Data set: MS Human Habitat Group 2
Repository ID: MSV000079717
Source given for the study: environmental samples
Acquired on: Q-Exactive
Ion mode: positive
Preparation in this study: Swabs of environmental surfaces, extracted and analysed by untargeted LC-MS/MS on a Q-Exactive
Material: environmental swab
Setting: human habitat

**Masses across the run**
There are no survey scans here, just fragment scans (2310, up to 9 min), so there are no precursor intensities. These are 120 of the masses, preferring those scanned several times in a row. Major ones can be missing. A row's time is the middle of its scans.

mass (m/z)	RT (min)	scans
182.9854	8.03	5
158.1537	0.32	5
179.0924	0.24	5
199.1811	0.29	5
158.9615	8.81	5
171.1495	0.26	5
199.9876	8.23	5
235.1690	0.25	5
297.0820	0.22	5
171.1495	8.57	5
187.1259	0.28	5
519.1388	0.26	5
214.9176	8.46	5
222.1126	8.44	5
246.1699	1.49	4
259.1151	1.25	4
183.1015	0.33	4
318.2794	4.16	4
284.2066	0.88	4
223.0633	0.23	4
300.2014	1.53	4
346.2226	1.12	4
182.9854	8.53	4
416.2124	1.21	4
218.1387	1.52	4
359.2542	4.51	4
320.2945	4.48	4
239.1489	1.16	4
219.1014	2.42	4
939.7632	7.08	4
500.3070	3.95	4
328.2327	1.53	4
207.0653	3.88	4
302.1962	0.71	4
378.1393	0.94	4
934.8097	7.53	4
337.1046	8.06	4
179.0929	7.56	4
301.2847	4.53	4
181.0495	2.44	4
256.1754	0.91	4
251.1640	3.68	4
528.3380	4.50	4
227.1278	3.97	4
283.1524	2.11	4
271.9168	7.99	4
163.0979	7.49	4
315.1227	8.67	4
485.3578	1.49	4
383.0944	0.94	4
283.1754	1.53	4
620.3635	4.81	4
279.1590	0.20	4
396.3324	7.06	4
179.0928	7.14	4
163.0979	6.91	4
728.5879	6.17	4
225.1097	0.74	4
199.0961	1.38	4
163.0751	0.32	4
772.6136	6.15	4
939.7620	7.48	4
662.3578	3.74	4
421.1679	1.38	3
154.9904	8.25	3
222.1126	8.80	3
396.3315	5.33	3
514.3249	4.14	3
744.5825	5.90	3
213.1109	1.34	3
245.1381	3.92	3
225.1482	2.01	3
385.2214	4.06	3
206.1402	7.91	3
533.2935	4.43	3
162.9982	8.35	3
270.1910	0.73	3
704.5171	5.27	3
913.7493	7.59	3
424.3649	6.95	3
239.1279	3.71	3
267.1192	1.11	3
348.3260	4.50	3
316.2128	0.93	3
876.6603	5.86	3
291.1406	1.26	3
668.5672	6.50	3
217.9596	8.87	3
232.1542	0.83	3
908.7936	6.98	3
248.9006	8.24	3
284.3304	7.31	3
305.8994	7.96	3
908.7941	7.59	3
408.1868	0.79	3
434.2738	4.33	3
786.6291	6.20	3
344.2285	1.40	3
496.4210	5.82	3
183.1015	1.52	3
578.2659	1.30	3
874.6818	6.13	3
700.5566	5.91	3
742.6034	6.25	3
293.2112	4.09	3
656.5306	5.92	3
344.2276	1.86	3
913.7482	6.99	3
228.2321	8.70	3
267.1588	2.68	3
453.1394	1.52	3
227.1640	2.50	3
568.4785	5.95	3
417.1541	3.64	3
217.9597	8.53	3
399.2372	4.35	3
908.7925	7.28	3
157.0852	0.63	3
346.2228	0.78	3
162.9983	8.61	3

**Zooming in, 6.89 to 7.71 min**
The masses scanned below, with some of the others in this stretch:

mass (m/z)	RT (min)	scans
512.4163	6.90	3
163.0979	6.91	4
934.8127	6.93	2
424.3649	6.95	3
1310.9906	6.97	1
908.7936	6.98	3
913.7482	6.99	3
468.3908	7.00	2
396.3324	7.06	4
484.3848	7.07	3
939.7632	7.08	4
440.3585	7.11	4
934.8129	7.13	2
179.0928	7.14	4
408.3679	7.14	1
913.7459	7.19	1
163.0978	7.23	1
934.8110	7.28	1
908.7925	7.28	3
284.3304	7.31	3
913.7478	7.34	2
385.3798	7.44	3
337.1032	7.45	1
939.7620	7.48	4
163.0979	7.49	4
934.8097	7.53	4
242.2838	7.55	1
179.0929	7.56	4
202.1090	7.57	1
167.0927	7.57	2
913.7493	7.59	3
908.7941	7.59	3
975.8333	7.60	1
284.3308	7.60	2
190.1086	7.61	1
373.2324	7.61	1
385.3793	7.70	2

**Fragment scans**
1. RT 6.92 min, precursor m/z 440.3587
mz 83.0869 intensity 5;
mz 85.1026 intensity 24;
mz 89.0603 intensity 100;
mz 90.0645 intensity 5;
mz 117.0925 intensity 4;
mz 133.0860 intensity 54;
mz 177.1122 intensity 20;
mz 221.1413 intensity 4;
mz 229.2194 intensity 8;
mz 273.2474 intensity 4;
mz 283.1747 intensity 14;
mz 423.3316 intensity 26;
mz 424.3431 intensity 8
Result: [M+NH4]+ of C22H46O7; a weak lead is CCCCCCCCCCOCCOCCOCCOCCOCCOCCO or something close to it. Confidence 0.51.
Peak formulas, by exact mass:
  89.0603: C4H9O2+
  283.1747: C12H27O7+
  423.3316: C22H47O7+ (NH3 lost)
Ranked candidates for C22H46O7 [M+NH4]+:
  CCCCCCCCCCOCCOCCOCCOCCOCCOCCO, p=33%
  CC(C)CCCCCCCOCCOCCOCCOCCOCCOCCO, p=6%
  none of these, p=61%

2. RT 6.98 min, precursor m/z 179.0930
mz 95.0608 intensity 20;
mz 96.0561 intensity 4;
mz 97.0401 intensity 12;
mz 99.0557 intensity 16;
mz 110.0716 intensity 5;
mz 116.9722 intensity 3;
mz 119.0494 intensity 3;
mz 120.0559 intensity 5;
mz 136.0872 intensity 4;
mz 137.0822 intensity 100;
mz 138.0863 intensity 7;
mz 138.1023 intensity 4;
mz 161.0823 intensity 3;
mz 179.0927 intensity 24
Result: C8H11N4O+; most likely C8H10N4O as [M+H]+. No structure assigned. Confidence 0.83.
Peak formulas, by exact mass:
  95.0608: C5H7N2+ (C3H4N2O lost)
  97.0401: C4H5N2O+ (C4H6N2 lost)
  99.0557: C4H7N2O+ (C4H4N2 lost)
  110.0716: C5H8N3+ (C3H3NO lost)
  120.0559: C6H6N3+ (C2H5NO lost)
  136.0872: C7H10N3+ (HNCO lost)
  137.0822: C6H9N4+ (C2H2O lost)
  179.0927: precursor

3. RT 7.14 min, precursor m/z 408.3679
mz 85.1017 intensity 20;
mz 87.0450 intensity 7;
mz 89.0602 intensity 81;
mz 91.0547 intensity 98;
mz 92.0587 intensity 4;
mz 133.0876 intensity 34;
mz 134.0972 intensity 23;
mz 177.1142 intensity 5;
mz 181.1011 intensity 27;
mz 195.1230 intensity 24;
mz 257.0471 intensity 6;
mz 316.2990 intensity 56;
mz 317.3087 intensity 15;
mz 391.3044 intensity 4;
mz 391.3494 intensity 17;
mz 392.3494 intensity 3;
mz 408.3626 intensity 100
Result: Low-mass fragments fit 134.0972 C9H12N+, 91.0547 C7H7+, 89.0602 C4H9O2+, 85.1017 C6H13+.

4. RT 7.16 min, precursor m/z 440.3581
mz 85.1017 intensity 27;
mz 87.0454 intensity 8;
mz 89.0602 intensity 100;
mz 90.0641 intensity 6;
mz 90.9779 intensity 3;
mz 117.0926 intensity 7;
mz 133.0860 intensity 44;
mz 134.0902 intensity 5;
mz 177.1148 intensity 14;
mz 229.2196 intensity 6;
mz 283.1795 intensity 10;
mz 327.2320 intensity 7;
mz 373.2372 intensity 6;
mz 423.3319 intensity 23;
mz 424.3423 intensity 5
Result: [M+NH4]+ of C22H46O7; a weak lead is CCCCCCCCCCOCCOCCOCCOCCOCCOCCO or something close to it. Confidence 0.51.
Peak formulas, by exact mass:
  85.1017: C6H13+
  89.0602: C4H9O2+
  423.3319: C22H47O7+ (NH3 lost)
Ranked candidates for C22H46O7 [M+NH4]+:
  CCCCCCCCCCOCCOCCOCCOCCOCCOCCO, p=32%
  CC(C)CCCCCCCOCCOCCOCCOCCOCCOCCO, p=6%
  none of these, p=62%

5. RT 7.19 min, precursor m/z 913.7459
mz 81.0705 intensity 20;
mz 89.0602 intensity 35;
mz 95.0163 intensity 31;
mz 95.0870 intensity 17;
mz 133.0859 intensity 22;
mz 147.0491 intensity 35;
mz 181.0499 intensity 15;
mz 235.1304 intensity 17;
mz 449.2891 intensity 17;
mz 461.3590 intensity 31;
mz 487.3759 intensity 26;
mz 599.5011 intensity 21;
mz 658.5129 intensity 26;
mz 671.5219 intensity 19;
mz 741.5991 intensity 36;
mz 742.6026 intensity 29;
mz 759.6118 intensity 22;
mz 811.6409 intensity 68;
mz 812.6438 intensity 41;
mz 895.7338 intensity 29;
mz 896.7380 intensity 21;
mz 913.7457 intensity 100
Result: C55H102NaO8+; most likely C55H102O8 as [M+Na]+. No structure assigned. A better scan would help confirm this. Confidence 0.73.
Peak formulas, by exact mass:
  81.0705: C6H9+
  181.0499: C9H9O4+
  235.1304: C12H20NaO3+
  461.3590: C27H50NaO4+
  487.3759: C29H52NaO4+
  599.5011: C37H68NaO4+
  658.5129: C39H71NaO6+•
  671.5219: C40H72NaO6+
  741.5991: C45H82NaO6+
  811.6409: C49H88NaO7+
  895.7338: C55H100NaO7+ (H2O lost)
  913.7457: precursor

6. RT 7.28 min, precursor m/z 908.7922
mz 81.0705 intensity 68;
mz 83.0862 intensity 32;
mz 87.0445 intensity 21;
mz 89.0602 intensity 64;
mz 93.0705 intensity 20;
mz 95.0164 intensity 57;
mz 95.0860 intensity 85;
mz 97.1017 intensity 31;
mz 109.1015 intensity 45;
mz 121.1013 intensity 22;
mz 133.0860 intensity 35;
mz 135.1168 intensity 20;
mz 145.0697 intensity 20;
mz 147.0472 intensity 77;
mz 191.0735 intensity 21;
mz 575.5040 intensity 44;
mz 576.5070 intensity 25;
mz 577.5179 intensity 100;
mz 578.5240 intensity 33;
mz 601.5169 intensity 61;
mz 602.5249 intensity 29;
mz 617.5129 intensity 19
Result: Tentative composition C55H106NO8+. Confidence 0.54.
Peak formulas, by exact mass:
  81.0705: C6H9+
  83.0862: C6H11+
  87.0445: C4H7O2+
  93.0705: C7H9+
  95.0860: C7H11+
  97.1017: C7H13+
  109.1015: C8H13+
  121.1013: C9H13+
  135.1168: C10H15+
  191.0735: C14H9N+•
  575.5040: C37H67O4+
  577.5179: C37H69O4+
  602.5249: C39H70O4+•

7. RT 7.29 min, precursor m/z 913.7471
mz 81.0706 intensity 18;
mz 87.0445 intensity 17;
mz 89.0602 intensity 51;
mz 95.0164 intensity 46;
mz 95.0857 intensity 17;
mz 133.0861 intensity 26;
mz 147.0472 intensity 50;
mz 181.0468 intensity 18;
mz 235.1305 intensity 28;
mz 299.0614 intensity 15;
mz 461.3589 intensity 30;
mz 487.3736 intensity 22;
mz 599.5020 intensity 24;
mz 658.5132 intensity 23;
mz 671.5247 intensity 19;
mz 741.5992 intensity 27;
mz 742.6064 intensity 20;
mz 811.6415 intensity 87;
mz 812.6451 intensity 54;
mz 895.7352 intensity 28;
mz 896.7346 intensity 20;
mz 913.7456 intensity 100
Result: C55H102NaO8+; most likely C55H102O8 as [M+Na]+. No structure assigned. A better scan would help confirm this. Confidence 0.73.
Peak formulas, by exact mass:
  81.0706: C6H9+
  87.0445: C4H7O2+
  95.0857: C7H11+
  181.0468: C7H10NaO4+
  235.1305: C12H20NaO3+
  461.3589: C27H50NaO4+
  658.5132: C39H71NaO6+•
  671.5247: C40H72NaO6+
  741.5992: C45H82NaO6+
  742.6064: C45H83NaO6+•
  811.6415: C49H88NaO7+
  895.7352: C55H100NaO7+ (H2O lost)
  913.7456: precursor

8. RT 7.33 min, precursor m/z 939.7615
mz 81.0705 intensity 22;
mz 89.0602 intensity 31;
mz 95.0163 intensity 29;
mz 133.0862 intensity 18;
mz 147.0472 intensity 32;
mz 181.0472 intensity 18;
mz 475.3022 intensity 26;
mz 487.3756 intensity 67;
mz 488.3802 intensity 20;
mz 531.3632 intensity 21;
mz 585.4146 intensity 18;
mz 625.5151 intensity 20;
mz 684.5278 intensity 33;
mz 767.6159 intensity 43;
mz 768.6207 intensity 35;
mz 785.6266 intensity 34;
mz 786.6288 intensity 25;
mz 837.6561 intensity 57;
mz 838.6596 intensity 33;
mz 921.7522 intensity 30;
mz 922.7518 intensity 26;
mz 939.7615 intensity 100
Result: C57H104NaO8+; most likely C57H104O8 as [M+Na]+. No structure assigned. A better scan would help confirm this. Confidence 0.75.
Peak formulas, by exact mass:
  81.0705: C6H9+
  181.0472: C7H10NaO4+
  487.3756: C29H52NaO4+
  585.4146: C34H58NaO6+
  625.5151: C39H70NaO4+
  684.5278: C41H73NaO6+•
  767.6159: C47H84NaO6+
  837.6561: C51H90NaO7+
  921.7522: C57H102NaO7+ (H2O lost)
  939.7615: precursor

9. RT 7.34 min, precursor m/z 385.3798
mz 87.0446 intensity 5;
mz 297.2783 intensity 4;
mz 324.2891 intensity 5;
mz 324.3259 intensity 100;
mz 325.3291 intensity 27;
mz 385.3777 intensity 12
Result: C23H49N2O2+; most likely C23H48N2O2 as [M+H]+. No structure assigned. Confidence 0.72.
Peak formulas, by exact mass:
  87.0446: C4H7O2+
  297.2783: C19H37O2+ (C4H12N2 lost)
  324.3259: C21H42NO+ (C2H7NO lost)
  385.3777: precursor
Ranked candidates for C23H48N2O2 [M+H]+:
  N,N-dimethyl-3-(octadecanoylamino)propan-1-amine oxide, CCCCCCCCCCCCCCCCCC(=O)NCCC[N+](C)(C)[O-], p=49%
  none of these, p=51%

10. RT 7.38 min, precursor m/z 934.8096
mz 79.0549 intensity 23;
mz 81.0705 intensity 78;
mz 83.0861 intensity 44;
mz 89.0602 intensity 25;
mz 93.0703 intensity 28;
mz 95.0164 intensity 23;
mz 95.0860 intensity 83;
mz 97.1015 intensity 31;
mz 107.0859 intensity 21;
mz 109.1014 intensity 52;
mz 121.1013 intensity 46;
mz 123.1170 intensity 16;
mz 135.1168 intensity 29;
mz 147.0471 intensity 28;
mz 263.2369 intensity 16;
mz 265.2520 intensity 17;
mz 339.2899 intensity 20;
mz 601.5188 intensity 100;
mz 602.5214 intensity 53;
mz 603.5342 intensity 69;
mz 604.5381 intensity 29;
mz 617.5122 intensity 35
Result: Comes out with scan 8, and the two masses fit one molecule, C57H104O8, as [M+Na]+ there and [M+NH4]+ here. The ion is then C57H108NO8+.
Peak formulas, by exact mass:
  79.0549: C6H7+
  81.0705: C6H9+
  83.0861: C6H11+
  93.0703: C7H9+
  95.0860: C7H11+
  97.1015: C7H13+
  107.0859: C8H11+
  109.1014: C8H13+
  121.1013: C9H13+
  123.1170: C9H15+
  135.1168: C10H15+
  263.2369: C18H31O+
  265.2520: C18H33O+
  339.2899: C21H39O3+
  601.5188: C39H69O4+
  603.5342: C39H71O4+
  617.5122: C39H69O5+

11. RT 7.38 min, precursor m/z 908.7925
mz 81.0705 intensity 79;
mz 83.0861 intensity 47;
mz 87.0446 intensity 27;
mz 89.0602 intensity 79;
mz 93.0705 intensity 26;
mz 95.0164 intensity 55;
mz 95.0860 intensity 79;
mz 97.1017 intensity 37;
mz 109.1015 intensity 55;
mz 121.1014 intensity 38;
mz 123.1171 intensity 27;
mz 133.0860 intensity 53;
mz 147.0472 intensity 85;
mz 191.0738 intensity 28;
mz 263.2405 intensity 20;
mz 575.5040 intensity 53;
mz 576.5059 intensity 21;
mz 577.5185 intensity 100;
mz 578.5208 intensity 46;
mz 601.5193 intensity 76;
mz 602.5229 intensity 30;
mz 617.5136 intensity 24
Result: Appears at about the same time as scan 7, and together they fit one molecule, C55H102O8, as [M+Na]+ there and [M+NH4]+ here. So this ion is probably C55H106NO8+.
Peak formulas, by exact mass:
  81.0705: C6H9+
  83.0861: C6H11+
  87.0446: C4H7O2+
  93.0705: C7H9+
  95.0860: C7H11+
  97.1017: C7H13+
  109.1015: C8H13+
  121.1014: C9H13+
  123.1171: C9H15+
  191.0738: C14H9N+•
  575.5040: C37H67O4+
  577.5185: C37H69O4+

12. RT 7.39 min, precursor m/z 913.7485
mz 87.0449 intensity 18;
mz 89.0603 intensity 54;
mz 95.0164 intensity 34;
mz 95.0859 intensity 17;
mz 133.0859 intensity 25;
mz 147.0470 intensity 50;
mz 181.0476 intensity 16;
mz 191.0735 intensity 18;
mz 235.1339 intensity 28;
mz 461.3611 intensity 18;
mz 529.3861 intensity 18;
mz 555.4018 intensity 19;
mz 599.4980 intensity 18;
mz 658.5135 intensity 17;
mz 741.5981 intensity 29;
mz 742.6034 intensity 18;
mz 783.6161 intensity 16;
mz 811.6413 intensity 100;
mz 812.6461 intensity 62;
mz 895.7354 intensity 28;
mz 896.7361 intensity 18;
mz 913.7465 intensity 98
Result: C55H102NaO8+; most likely C55H102O8 as [M+Na]+. No structure assigned. A better scan would help confirm this. Confidence 0.73.
Peak formulas, by exact mass:
  87.0449: C4H7O2+
  95.0859: C7H11+
  181.0476: C7H10NaO4+
  235.1339: C14H19O3+
  529.3861: C31H54NaO5+
  555.4018: C33H56NaO5+
  658.5135: C39H71NaO6+•
  741.5981: C45H82NaO6+
  811.6413: C49H88NaO7+
  895.7354: C55H100NaO7+ (H2O lost)
  913.7465: precursor

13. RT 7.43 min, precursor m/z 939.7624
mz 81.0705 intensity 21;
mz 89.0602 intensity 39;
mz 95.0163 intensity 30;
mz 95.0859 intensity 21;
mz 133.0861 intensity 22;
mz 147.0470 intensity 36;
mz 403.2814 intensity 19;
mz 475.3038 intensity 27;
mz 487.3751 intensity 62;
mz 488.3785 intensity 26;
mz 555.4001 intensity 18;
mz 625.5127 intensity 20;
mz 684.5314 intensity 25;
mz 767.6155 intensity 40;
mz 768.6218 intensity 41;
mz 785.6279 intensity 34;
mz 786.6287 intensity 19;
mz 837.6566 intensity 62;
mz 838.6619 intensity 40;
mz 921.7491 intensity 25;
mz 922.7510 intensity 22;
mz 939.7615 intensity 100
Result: C57H104NaO8+; most likely C57H104O8 as [M+Na]+. No structure assigned. A better scan would help confirm this. Confidence 0.75.
Peak formulas, by exact mass:
  81.0705: C6H9+
  95.0859: C7H11+
  403.2814: C23H40NaO4+
  475.3038: C26H44NaO6+
  487.3751: C29H52NaO4+
  555.4001: C33H56NaO5+
  684.5314: C41H73NaO6+•
  767.6155: C47H84NaO6+
  768.6218: C47H85NaO6+•
  837.6566: C51H90NaO7+
  921.7491: C57H102NaO7+ (H2O lost)
  939.7615: precursor

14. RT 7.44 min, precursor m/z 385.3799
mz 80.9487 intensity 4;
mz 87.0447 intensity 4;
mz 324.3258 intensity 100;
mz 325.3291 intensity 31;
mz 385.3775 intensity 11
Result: C23H49N2O2+; most likely C23H48N2O2 as [M+H]+. No structure assigned. Confidence 0.72.
Peak formulas, by exact mass:
  87.0447: C4H7O2+
  324.3258: C21H42NO+ (C2H7NO lost)
  385.3775: precursor
Ranked candidates for C23H48N2O2 [M+H]+:
  N,N-dimethyl-3-(octadecanoylamino)propan-1-amine oxide, CCCCCCCCCCCCCCCCCC(=O)NCCC[N+](C)(C)[O-], p=49%
  none of these, p=51%

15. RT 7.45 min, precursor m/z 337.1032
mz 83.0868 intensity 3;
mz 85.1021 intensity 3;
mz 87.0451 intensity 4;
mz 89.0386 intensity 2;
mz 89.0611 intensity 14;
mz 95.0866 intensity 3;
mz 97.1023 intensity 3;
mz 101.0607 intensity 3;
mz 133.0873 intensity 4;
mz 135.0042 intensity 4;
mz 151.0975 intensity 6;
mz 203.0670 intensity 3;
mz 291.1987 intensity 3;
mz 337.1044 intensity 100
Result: Tentative composition C18H18NaO5+. A better scan would help confirm this.

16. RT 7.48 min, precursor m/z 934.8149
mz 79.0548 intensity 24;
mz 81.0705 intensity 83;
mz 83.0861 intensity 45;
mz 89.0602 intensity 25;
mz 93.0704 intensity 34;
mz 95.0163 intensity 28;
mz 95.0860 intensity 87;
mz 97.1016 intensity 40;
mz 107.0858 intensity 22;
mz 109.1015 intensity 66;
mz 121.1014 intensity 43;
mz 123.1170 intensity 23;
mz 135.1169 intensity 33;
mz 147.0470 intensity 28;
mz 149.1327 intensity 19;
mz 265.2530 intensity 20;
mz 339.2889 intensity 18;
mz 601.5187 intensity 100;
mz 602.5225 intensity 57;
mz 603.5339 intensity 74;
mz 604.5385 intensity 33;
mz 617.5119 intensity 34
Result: Appears at about the same time as scan 8, and together they fit one molecule, C57H104O8, as [M+Na]+ there and [M+NH4]+ here. From this scan alone: Low-mass fragments fit 149.1327 C11H17+, 135.1169 C10H15+, 123.1170 C9H15+, 121.1014 C9H13+, 109.1015 C8H13+, 107.0858 C8H11+, 97.1016 C7H13+, 95.0860 C7H11+, 93.0704 C7H9+, 89.0602 C4H9O2+, 83.0861 C6H11+, 81.0705 C6H9+, 79.0548 C6H7+.

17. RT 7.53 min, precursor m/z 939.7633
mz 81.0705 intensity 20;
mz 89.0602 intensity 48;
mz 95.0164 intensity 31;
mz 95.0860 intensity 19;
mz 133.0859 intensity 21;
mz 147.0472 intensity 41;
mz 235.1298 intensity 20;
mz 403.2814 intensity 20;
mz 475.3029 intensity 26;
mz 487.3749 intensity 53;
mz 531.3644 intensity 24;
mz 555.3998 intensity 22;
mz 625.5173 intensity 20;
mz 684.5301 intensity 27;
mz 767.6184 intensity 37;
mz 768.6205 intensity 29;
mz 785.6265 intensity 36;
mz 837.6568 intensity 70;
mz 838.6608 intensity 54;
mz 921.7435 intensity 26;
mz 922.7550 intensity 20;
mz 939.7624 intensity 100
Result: C57H104NaO8+; most likely C57H104O8 as [M+Na]+. No structure assigned. A better scan would help confirm this. Confidence 0.75.
Peak formulas, by exact mass:
  81.0705: C6H9+
  95.0860: C7H11+
  235.1298: C12H20NaO3+
  403.2814: C23H40NaO4+
  475.3029: C26H44NaO6+
  487.3749: C29H52NaO4+
  531.3644: C30H52NaO6+
  684.5301: C41H73NaO6+•
  767.6184: C47H84NaO6+
  837.6568: C51H90NaO7+
  939.7624: precursor

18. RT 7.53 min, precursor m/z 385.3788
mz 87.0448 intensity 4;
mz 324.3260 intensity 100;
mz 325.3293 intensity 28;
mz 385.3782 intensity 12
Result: C23H49N2O2+; most likely C23H48N2O2 as [M+H]+. No structure assigned. Confidence 0.72.
Peak formulas, by exact mass:
  324.3260: C21H42NO+ (C2H7NO lost)
  385.3782: precursor
Ranked candidates for C23H48N2O2 [M+H]+:
  N,N-dimethyl-3-(octadecanoylamino)propan-1-amine oxide, CCCCCCCCCCCCCCCCCC(=O)NCCC[N+](C)(C)[O-], p=49%
  none of these, p=51%

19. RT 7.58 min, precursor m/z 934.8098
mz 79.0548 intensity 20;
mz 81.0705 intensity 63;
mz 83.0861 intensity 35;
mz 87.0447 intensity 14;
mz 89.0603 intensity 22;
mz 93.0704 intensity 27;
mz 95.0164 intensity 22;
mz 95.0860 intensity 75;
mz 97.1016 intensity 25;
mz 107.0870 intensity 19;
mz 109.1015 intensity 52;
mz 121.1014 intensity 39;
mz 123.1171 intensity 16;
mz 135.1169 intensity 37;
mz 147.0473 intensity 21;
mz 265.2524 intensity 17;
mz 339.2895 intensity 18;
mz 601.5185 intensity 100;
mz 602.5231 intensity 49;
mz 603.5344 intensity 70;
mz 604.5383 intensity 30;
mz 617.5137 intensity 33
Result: This mass peaks at the same time as that of scan 8, and the two masses fit one molecule, C57H104O8, as [M+Na]+ there and [M+NH4]+ here. That would make the ion C57H108NO8+.
Peak formulas, by exact mass:
  79.0548: C6H7+
  81.0705: C6H9+
  83.0861: C6H11+
  87.0447: C4H7O2+
  93.0704: C7H9+
  95.0860: C7H11+
  97.1016: C7H13+
  109.1015: C8H13+
  121.1014: C9H13+
  123.1171: C9H15+
  135.1169: C10H15+
  265.2524: C18H33O+
  339.2895: C21H39O3+
  601.5185: C39H69O4+
  603.5344: C39H71O4+
  617.5137: C39H69O5+

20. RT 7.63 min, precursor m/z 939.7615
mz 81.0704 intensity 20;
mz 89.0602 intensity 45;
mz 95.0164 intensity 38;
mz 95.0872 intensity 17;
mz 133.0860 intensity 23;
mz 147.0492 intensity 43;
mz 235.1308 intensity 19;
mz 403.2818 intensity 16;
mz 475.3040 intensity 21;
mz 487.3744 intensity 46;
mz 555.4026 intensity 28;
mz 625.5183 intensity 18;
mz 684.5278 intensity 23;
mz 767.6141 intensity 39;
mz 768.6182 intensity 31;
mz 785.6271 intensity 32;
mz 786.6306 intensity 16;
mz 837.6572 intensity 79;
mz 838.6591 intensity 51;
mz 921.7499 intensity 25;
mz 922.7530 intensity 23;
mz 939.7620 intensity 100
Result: C57H104NaO8+; most likely C57H104O8 as [M+Na]+. No structure assigned. A better scan would help confirm this. Confidence 0.75.
Peak formulas, by exact mass:
  81.0704: C6H9+
  235.1308: C12H20NaO3+
  403.2818: C23H40NaO4+
  487.3744: C29H52NaO4+
  555.4026: C33H56NaO5+
  684.5278: C41H73NaO6+•
  767.6141: C47H84NaO6+
  837.6572: C51H90NaO7+
  921.7499: C57H102NaO7+ (H2O lost)
  939.7620: precursor

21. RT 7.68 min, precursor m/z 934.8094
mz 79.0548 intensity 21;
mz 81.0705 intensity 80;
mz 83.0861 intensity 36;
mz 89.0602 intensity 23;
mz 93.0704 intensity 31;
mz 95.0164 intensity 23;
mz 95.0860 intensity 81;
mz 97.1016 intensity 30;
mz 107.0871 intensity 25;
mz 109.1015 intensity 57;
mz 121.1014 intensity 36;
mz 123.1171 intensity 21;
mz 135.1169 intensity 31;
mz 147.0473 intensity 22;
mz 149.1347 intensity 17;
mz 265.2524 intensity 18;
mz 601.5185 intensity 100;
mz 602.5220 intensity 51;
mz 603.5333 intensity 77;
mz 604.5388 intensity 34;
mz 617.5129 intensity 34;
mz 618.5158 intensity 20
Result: This mass peaks at the same time as that of scan 8, and together they fit one molecule, C57H104O8, as [M+Na]+ there and [M+NH4]+ here. That would make the ion C57H108NO8+.
Peak formulas, by exact mass:
  79.0548: C6H7+
  81.0705: C6H9+
  83.0861: C6H11+
  93.0704: C7H9+
  95.0860: C7H11+
  97.1016: C7H13+
  109.1015: C8H13+
  121.1014: C9H13+
  123.1171: C9H15+
  135.1169: C10H15+
  265.2524: C18H33O+
  601.5185: C39H69O4+
  603.5333: C39H71O4+
  617.5129: C39H69O5+

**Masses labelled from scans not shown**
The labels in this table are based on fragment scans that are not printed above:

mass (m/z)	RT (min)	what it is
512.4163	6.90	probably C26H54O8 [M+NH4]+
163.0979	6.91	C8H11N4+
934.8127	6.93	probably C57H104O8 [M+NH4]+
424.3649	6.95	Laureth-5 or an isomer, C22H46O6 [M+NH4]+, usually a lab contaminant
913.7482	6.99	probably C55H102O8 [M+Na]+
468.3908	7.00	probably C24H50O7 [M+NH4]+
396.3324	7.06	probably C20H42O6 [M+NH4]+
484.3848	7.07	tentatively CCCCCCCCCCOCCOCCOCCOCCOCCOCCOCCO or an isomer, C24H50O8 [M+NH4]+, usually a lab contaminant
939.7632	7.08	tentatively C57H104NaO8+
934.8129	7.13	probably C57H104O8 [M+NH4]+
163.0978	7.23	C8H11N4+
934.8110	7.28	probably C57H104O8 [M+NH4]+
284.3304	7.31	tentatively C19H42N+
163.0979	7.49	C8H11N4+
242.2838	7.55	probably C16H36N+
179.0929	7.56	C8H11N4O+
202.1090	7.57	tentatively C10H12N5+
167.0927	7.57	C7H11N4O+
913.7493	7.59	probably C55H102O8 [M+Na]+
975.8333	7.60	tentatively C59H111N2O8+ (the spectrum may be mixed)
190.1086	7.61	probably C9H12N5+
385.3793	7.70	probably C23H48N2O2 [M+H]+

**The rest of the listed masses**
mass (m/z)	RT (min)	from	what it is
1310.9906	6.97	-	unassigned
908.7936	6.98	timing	probably [M+NH4]+ of the molecule that gives 913.7482 (C55H102O8)
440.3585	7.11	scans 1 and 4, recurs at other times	tentatively CCCCCCCCCCOCCOCCOCCOCCOCCOCCO or an isomer, C22H46O7 [M+NH4]+, usually a lab contaminant (perhaps background, or a peak's tail)
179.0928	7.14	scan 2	probably C8H10N4O [M+H]+
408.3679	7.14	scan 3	unassigned
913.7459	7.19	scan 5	probably C55H102O8 [M+Na]+
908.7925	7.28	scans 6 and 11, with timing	probably [M+NH4]+ of the molecule that gives 913.7478 (C55H102O8)
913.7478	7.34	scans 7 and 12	probably C55H102O8 [M+Na]+
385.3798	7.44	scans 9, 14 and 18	probably C23H48N2O2 [M+H]+
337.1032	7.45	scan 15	tentatively C18H18NaO5+
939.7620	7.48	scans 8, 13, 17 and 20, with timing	probably [M+Na]+ of the molecule that gives 934.8097 (C57H104O8)
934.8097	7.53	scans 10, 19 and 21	probably C57H104O8 [M+NH4]+
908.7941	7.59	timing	probably [M+NH4]+ of the molecule that gives 913.7493 (C55H102O8)
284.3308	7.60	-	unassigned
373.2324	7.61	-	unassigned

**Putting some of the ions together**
- At 6.99 min, 2 masses probably come from one molecule, C55H102O8: 913.7482 [M+Na]+ and 908.7936 [M+NH4]+.
- At 7.34 min, 2 masses probably come from one molecule, C55H102O8: 913.7478 [M+Na]+ and 908.7925 [M+NH4]+.
- At 7.53 min, 2 masses probably come from one molecule, C57H104O8: 934.8097 [M+NH4]+ and 939.7620 [M+Na]+.
- At 7.59 min, 2 masses probably come from one molecule, C55H102O8: 913.7493 [M+Na]+ and 908.7941 [M+NH4]+.